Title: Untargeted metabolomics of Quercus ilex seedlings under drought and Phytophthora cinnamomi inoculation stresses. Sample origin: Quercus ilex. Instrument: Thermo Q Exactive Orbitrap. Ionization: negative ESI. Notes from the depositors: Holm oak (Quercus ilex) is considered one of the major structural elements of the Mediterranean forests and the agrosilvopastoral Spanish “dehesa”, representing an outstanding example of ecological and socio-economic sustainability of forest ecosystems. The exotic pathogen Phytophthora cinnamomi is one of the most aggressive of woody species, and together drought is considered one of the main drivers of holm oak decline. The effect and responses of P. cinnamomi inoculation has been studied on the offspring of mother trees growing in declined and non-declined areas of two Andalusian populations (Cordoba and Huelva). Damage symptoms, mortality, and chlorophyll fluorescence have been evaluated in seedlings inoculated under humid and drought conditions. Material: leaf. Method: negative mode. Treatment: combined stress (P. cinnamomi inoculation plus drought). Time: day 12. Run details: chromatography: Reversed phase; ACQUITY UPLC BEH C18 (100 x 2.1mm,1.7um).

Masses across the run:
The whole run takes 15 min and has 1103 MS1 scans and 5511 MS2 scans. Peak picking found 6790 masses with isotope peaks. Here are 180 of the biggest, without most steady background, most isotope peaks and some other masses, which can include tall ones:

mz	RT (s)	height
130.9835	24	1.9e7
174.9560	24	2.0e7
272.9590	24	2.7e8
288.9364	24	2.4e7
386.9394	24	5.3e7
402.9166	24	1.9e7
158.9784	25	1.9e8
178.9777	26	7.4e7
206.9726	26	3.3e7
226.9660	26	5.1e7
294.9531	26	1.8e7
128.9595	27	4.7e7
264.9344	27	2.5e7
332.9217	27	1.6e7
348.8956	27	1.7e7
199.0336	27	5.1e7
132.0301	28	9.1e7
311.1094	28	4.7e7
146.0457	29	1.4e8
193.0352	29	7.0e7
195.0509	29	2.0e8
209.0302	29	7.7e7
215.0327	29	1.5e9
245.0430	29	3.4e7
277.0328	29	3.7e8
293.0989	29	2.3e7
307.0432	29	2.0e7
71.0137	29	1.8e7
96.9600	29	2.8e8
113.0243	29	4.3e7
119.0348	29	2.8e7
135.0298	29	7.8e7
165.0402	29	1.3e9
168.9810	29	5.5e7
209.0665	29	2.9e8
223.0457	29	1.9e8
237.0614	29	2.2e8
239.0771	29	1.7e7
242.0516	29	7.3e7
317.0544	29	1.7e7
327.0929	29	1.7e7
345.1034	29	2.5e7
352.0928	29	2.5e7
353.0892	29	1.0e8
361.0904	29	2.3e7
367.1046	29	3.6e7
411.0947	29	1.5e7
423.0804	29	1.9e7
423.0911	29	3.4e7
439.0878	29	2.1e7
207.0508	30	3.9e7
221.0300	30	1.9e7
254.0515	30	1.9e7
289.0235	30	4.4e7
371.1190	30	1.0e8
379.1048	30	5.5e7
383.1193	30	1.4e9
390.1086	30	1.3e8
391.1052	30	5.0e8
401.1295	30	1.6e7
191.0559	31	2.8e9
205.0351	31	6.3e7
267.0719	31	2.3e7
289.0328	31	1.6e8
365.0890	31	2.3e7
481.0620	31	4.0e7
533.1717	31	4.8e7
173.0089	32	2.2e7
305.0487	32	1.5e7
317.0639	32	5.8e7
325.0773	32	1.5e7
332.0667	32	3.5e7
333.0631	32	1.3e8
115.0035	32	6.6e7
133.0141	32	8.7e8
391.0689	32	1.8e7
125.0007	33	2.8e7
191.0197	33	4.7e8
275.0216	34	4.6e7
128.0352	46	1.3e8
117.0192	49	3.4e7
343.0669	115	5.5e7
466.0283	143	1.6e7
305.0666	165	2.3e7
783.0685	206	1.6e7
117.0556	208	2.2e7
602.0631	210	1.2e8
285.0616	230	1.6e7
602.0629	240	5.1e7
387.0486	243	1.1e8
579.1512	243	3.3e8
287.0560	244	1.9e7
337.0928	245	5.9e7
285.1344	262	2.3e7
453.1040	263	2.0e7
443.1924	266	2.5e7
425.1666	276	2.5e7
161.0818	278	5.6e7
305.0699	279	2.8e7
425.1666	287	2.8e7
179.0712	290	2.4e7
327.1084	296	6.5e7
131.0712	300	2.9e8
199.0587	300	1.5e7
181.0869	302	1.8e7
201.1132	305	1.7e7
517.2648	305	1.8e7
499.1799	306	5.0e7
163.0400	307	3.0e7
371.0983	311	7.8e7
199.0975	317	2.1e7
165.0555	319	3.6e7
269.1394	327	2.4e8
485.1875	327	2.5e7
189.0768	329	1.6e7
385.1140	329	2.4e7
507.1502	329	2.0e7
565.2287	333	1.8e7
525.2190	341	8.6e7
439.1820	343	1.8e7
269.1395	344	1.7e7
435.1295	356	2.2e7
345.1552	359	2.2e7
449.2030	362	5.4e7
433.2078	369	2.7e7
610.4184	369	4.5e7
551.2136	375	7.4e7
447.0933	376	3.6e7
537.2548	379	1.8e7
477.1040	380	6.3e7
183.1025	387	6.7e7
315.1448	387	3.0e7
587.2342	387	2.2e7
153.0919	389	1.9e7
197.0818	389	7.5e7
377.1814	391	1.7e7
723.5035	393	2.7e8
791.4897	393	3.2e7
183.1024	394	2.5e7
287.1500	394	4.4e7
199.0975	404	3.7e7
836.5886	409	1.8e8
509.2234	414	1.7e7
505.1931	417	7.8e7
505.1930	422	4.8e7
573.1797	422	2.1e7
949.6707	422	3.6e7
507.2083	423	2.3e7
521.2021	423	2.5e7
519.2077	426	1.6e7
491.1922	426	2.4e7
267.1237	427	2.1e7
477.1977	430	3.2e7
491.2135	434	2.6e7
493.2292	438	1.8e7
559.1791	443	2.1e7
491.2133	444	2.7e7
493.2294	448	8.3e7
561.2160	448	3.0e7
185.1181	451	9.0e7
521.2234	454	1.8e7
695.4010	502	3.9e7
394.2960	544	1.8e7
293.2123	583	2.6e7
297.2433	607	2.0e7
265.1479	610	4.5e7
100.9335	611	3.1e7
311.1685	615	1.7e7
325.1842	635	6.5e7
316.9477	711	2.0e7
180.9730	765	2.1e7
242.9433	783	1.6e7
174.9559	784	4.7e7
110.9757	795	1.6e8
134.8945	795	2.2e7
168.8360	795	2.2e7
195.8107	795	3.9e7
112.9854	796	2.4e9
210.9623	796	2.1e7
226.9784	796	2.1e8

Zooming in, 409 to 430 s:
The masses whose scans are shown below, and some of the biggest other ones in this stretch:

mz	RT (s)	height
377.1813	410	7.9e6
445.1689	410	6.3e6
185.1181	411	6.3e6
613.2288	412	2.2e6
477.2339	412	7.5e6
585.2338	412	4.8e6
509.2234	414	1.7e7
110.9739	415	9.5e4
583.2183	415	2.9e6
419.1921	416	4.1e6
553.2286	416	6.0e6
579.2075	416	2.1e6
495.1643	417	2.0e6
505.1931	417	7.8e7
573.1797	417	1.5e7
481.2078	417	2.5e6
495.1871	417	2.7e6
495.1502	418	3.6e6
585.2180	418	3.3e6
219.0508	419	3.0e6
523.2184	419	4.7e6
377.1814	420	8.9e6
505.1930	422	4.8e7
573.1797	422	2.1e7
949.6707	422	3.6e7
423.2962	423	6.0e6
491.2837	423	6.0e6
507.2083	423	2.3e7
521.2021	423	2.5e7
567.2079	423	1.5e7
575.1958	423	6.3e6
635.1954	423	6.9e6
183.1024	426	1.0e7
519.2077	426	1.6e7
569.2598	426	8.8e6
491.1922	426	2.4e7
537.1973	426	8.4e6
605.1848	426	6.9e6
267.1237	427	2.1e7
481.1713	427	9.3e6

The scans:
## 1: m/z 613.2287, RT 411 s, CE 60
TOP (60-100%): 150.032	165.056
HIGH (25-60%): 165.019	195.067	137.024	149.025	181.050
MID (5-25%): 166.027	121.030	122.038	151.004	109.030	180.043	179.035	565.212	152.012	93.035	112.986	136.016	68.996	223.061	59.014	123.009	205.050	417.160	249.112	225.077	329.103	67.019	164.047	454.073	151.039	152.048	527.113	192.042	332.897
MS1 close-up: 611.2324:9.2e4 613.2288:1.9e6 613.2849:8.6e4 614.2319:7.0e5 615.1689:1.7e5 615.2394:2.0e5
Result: Tentatively buddlenol C, COc1cc(C(O)C(CO)Oc2c(OC)cc(C3OCC4C(c5cc(OC)c(O)c(OC)c5)OCC34)cc2OC)ccc1O or a related isomer (C32H38O12, [M-H]-). (p = 0.52). Likely class: Furanoid lignans.
Annotated peaks: m/z 59.014 C2H3O2- | m/z 67.019 C4H3O- | m/z 93.035 C6H5O- | m/z 109.030 C6H5O2- | m/z 121.030 C7H5O2- | m/z 122.038 C7H6O2-• | m/z 137.024 C7H5O3- | m/z 149.025 C8H5O3- | m/z 150.032 C8H6O3-• | m/z 151.039 C8H7O3- | m/z 152.012 C7H4O4-• | m/z 165.019 C8H5O4- | m/z 165.056 C9H9O3- | m/z 166.027 C8H6O4-• | m/z 179.035 C9H7O4- | m/z 180.043 C9H8O4-• | m/z 181.050 C9H9O4- | m/z 195.067 C10H11O4- | m/z 205.050 C11H9O4- | m/z 223.061 C11H11O5- | m/z 225.077 C11H13O5- | m/z 329.103 C18H17O6-
Chance of each structure for C32H38O12 [M-H]-: 38% buddlenol C, COc1cc(C(O)C(CO)Oc2c(OC)cc(C3OCC4C(c5cc(OC)c(O)c(OC)c5)OCC34)cc2OC)ccc1O | 3% COc1cc(OC(CO)C(O)c2cc(OC)c(O)c(OC)c2)ccc1C1OCC2C(c3cc(OC)c(O)c(OC)c3)OCC12 | 59% none of these

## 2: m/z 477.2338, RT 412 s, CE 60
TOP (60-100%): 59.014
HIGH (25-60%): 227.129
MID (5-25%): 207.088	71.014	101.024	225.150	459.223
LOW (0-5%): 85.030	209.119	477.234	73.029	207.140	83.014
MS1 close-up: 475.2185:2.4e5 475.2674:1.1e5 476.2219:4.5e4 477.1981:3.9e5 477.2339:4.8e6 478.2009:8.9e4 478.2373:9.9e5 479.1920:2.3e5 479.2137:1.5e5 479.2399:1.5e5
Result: Composition C22H37O11-; not identified further. (p = 0.98).
Annotated peaks: m/z 59.014 C2H3O2- | m/z 71.014 C3H3O2- | m/z 73.029 C3H5O2- | m/z 85.030 C4H5O2- | m/z 101.024 C4H5O3- | m/z 207.088 C8H15O6- | m/z 209.119 C12H17O3- | m/z 225.150 C13H21O3- | m/z 227.129 C12H19O4- | m/z 459.223 C22H35O10- | m/z 477.234 precursor

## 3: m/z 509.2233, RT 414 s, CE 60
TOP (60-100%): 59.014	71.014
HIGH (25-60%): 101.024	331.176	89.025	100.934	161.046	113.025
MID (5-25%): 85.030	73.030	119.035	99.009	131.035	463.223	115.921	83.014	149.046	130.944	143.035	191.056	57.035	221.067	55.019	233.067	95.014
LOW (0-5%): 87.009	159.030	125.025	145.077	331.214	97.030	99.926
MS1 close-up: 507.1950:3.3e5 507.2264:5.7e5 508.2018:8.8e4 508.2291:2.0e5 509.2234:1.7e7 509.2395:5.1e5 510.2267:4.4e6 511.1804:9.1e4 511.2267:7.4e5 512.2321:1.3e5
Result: Composition C22H37O13-; not identified further. (p = 1.00).
Annotated peaks: m/z 55.019 C3H3O- | m/z 57.035 C3H5O- | m/z 59.014 C2H3O2- | m/z 71.014 C3H3O2- | m/z 73.030 C3H5O2- | m/z 83.014 C4H3O2- | m/z 85.030 C4H5O2- | m/z 87.009 C3H3O3- | m/z 89.025 C3H5O3- | m/z 95.014 C5H3O2- | m/z 99.009 C4H3O3- | m/z 101.024 C4H5O3- | m/z 113.025 C5H5O3- | m/z 119.035 C4H7O4- | m/z 131.035 C5H7O4- | m/z 143.035 C6H7O4- | m/z 149.046 C5H9O5- | m/z 159.030 C6H7O5- | m/z 161.046 C6H9O5- | m/z 191.056 C7H11O6- | m/z 221.067 C8H13O7- | m/z 233.067 C9H13O7- | m/z 331.176 C16H27O7-

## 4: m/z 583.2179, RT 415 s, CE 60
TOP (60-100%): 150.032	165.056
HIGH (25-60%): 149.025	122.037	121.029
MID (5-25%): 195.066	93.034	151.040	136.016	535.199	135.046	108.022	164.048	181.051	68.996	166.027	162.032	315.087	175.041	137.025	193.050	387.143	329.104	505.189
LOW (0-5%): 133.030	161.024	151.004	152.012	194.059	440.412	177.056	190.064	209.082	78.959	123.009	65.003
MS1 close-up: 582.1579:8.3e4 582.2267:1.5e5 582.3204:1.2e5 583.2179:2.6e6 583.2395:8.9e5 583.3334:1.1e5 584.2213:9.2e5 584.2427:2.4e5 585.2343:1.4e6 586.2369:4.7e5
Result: Ion C31H35O11-, likely [M-H]- of C31H36O11; structure open. (p = 0.96). Likely class: Furanoid lignans.
Annotated peaks: m/z 93.034 C6H5O- | m/z 121.029 C7H5O2- | m/z 122.037 C7H6O2-• | m/z 133.030 C8H5O2- | m/z 135.046 C8H7O2- | m/z 136.016 C7H4O3-• | m/z 137.025 C7H5O3- | m/z 149.025 C8H5O3- | m/z 150.032 C8H6O3-• | m/z 151.040 C8H7O3- | m/z 161.024 C9H5O3- | m/z 165.056 C9H9O3- | m/z 175.041 C10H7O3- | m/z 181.051 C9H9O4- | m/z 193.050 C10H9O4- | m/z 195.066 C10H11O4- | m/z 315.087 C17H15O6- | m/z 329.104 C18H17O6- | m/z 535.199 C30H31O9-
Chance of each structure for C31H36O11 [M-H]-: 8% Hedyotol C, COc1cc(C(O)C(CO)Oc2c(OC)cc(C3OCC4C(c5ccc(O)c(OC)c5)OCC34)cc2OC)ccc1O | 4% Ficusesquilignan A, COc1cc(C(O)C(CO)Oc2ccc(C3OCC4C(c5cc(OC)c(O)c(OC)c5)OCC34)cc2OC)ccc1O | 88% none of these

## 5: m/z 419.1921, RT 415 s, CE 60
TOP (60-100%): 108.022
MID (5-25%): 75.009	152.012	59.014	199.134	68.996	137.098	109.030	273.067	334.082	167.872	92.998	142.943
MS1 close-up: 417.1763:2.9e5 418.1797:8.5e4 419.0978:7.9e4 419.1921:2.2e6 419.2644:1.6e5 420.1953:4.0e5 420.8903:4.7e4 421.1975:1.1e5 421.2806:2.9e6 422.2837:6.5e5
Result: Low-mass fragments fit 109.030 C6H5O2-, 75.009 C2H3O3-, 59.014 C2H3O2-.

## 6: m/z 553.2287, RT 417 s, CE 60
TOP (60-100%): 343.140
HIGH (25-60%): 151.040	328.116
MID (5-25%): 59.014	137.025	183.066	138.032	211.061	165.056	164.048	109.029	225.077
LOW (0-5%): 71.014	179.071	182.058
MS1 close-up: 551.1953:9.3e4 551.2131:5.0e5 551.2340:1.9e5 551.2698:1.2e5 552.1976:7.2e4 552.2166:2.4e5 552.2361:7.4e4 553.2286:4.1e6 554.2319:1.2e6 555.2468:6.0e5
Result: Composition C27H37O12-; not identified further. (p = 0.93).
Annotated peaks: m/z 59.014 C2H3O2- | m/z 71.014 C3H3O2- | m/z 109.029 C6H5O2- | m/z 137.025 C7H5O3- | m/z 138.032 C7H6O3-• | m/z 151.040 C8H7O3- | m/z 165.056 C9H9O3- | m/z 179.071 C10H11O3- | m/z 183.066 C9H11O4- | m/z 211.061 C10H11O5- | m/z 225.077 C11H13O5- | m/z 328.116 C15H20O8-• | m/z 343.140 C16H23O8-

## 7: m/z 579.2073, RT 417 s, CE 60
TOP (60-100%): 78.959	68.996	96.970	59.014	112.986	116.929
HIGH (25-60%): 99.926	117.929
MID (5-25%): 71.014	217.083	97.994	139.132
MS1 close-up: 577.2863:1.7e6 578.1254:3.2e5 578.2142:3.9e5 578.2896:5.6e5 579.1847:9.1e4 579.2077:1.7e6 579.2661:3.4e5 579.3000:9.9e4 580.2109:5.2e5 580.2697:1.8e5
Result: Low-mass fragments fit 71.014 C3H3O2-, 59.014 C2H3O2-.

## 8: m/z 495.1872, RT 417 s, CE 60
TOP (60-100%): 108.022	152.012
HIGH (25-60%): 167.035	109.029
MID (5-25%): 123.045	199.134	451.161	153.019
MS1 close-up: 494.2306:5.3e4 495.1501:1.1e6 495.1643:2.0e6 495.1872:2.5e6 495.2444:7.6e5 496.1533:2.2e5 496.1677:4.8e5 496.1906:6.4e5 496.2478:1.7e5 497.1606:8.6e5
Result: Composition C24H31O11-; not identified further. (p = 1.00). Likely class: Tannins.
Annotated peaks: m/z 108.022 C6H4O2-• | m/z 109.029 C6H5O2- | m/z 123.045 C7H7O2- | m/z 152.012 C7H4O4-• | m/z 153.019 C7H5O4- | m/z 167.035 C8H7O4- | m/z 199.134 C11H19O3- | m/z 451.161 C22H27O10-

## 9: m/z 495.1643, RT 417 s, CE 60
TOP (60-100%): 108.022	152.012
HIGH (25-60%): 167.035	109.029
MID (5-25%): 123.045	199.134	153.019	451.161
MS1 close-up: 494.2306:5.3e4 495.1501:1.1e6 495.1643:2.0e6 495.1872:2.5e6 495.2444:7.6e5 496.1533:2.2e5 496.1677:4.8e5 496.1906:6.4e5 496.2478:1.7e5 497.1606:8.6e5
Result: Low-mass fragments fit 123.045 C7H7O2-, 109.029 C6H5O2-. The spectrum may be mixed.

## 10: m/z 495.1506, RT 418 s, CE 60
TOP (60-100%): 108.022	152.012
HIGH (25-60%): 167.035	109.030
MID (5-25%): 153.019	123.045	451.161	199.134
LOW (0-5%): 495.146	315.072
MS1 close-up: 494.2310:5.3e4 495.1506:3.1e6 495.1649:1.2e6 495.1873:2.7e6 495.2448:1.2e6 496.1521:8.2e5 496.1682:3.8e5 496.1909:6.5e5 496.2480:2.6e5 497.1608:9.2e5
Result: Ion C23H27O12-, likely [M-H]- of C23H28O12; structure open. (p = 0.98).
Annotated peaks: m/z 108.022 C6H4O2-• | m/z 109.030 C6H5O2- | m/z 123.045 C7H7O2- | m/z 152.012 C7H4O4-• | m/z 153.019 C7H5O4- | m/z 167.035 C8H7O4- | m/z 199.134 C11H19O3- | m/z 451.161 C22H27O10- | m/z 495.146 precursor

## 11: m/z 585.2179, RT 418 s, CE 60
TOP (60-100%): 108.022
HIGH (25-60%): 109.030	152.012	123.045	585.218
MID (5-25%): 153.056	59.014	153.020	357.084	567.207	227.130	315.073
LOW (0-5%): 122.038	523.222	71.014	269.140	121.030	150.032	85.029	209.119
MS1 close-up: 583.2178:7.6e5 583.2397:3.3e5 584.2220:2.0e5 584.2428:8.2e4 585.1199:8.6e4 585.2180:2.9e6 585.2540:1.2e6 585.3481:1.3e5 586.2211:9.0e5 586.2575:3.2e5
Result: Ion C27H37O14-, likely [M-H]- of C27H38O14; structure open. (p = 0.94).
Annotated peaks: m/z 59.014 C2H3O2- | m/z 71.014 C3H3O2- | m/z 108.022 C6H4O2-• | m/z 109.030 C6H5O2- | m/z 123.045 C7H7O2- | m/z 152.012 C7H4O4-• | m/z 153.020 C7H5O4- | m/z 153.056 C8H9O3- | m/z 227.130 C12H19O4- | m/z 315.073 C13H15O9- | m/z 357.084 C15H17O10- | m/z 567.207 C27H35O13- | m/z 585.218 precursor

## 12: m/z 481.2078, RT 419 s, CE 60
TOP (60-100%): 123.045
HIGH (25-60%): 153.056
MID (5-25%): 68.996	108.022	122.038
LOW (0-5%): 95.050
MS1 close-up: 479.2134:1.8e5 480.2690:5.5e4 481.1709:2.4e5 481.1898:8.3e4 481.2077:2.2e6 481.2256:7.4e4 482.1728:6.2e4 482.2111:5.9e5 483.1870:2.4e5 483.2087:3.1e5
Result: Composition C24H33O10-; not identified further. (p = 0.99).
Annotated peaks: m/z 123.045 C7H7O2- | m/z 153.056 C8H9O3-

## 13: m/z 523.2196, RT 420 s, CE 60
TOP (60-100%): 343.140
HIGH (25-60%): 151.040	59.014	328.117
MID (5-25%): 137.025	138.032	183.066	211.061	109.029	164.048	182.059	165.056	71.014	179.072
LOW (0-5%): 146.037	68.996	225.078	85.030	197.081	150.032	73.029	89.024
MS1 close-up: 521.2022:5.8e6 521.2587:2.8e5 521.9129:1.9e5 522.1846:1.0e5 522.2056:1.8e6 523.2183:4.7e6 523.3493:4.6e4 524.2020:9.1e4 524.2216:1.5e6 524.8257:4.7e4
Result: Tentative composition C26H35O11-. This scan alone may not settle the call. (p = 0.86).
Annotated peaks: m/z 59.014 C2H3O2- | m/z 71.014 C3H3O2- | m/z 109.029 C6H5O2- | m/z 137.025 C7H5O3- | m/z 138.032 C7H6O3-• | m/z 151.040 C8H7O3- | m/z 164.048 C9H8O3-• | m/z 165.056 C9H9O3- | m/z 179.072 C10H11O3- | m/z 183.066 C9H11O4- | m/z 211.061 C10H11O5- | m/z 225.078 C11H13O5- | m/z 328.117 C15H20O8-• | m/z 343.140 C16H23O8-

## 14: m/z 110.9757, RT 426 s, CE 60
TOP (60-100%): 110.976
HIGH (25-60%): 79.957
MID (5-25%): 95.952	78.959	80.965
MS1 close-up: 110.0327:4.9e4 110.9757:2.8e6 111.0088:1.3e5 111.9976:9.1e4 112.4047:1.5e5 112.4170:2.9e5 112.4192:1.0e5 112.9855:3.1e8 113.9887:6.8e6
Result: Likely Methyl bisulfate, COS(=O)(=O)O (CH4O4S, [M-H]-). (p = 0.81). Likely class: Organic sulfuric acids and derivatives.
Annotated peaks: m/z 80.965 HO3S- | m/z 110.976 precursor
Chance of each structure for CH4O4S [M-H]-: 81% Methyl bisulfate, COS(=O)(=O)O | 19% none of these

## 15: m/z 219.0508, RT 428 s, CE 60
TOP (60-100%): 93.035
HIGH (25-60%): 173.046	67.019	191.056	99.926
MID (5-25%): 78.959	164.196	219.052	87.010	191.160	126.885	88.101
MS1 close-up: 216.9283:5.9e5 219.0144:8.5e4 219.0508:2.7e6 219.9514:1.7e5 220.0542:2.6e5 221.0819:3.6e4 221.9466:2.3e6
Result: Composition C8H11O7-; not identified further. (p = 1.00).
Annotated peaks: m/z 67.019 C4H3O- | m/z 87.010 C3H3O3- | m/z 93.035 C6H5O- | m/z 173.046 C7H9O5- | m/z 191.056 C7H11O6- | m/z 219.052 precursor

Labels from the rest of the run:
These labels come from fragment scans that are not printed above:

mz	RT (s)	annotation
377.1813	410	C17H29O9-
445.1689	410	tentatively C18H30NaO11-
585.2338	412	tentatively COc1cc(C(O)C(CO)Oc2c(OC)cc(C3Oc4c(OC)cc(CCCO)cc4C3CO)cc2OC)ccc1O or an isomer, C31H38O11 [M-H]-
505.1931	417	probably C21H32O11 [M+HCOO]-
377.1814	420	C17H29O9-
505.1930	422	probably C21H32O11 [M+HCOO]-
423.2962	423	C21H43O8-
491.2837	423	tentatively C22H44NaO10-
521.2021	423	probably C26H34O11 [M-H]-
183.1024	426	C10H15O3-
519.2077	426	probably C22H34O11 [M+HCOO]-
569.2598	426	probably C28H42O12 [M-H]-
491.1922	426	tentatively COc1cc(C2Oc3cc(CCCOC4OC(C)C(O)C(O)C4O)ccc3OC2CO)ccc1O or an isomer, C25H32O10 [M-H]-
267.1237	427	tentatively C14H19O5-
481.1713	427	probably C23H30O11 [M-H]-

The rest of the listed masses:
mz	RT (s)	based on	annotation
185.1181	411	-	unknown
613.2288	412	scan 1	tentatively buddlenol C or an isomer, C32H38O12 [M-H]-
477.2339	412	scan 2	C22H37O11-
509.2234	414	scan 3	C22H37O13-
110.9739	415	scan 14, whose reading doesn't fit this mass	unknown
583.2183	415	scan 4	probably C31H36O11 [M-H]-
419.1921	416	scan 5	unknown
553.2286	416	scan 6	C27H37O12-
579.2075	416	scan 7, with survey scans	probably an isotope peak of 577.2109
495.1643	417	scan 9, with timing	probably [M+Cl]- of the molecule that gives 505.1931 (C21H32O11)
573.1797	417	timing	probably [M+HCOO+HCOONa]- of the molecule that gives 505.1931 (C21H32O11)
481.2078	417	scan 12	C24H33O10-
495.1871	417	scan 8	C24H31O11-
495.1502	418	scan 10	probably C23H28O12 [M-H]-
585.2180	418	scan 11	probably C27H38O14 [M-H]-
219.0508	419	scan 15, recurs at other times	C8H11O7- (perhaps background, or a peak's tail)
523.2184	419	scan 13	tentatively C26H35O11-
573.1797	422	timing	probably [M+HCOO+HCOONa]- of the molecule that gives 505.1930 (C21H32O11)
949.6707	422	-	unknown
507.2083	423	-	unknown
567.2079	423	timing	probably [M+HCOO]- of the molecule that gives 521.2021 (C26H34O11)
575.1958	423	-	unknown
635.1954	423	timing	probably [M+CF3COO]- of the molecule that gives 521.2021 (C26H34O11)
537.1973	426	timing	probably [M+HCOO]- of the molecule that gives 491.1922 (C25H32O10)
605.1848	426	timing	probably [M+CF3COO]- of the molecule that gives 491.1922 (C25H32O10)

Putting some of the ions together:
- At 417 s, 3 masses probably come from one molecule, C21H32O11: 505.1931 [M+HCOO]-, 495.1643 [M+Cl]- and 573.1797 [M+HCOO+HCOONa]-.
- At 422 s, 2 masses probably come from one molecule, C21H32O11: 505.1930 [M+HCOO]- and 573.1797 [M+HCOO+HCOONa]-.
- At 423 s, 3 masses probably come from one molecule, C26H34O11: 521.2021 [M-H]-, 567.2079 [M+HCOO]- and 635.1954 [M+CF3COO]-.
- At 426 s, 3 masses probably come from one molecule, tentatively COc1cc(C2Oc3cc(CCCOC4OC(C)C(O)C(O)C4O)ccc3OC2CO)ccc1O or an isomer (C25H32O10): 491.1922 [M-H]-, 537.1973 [M+HCOO]- and 605.1848 [M+CF3COO]-.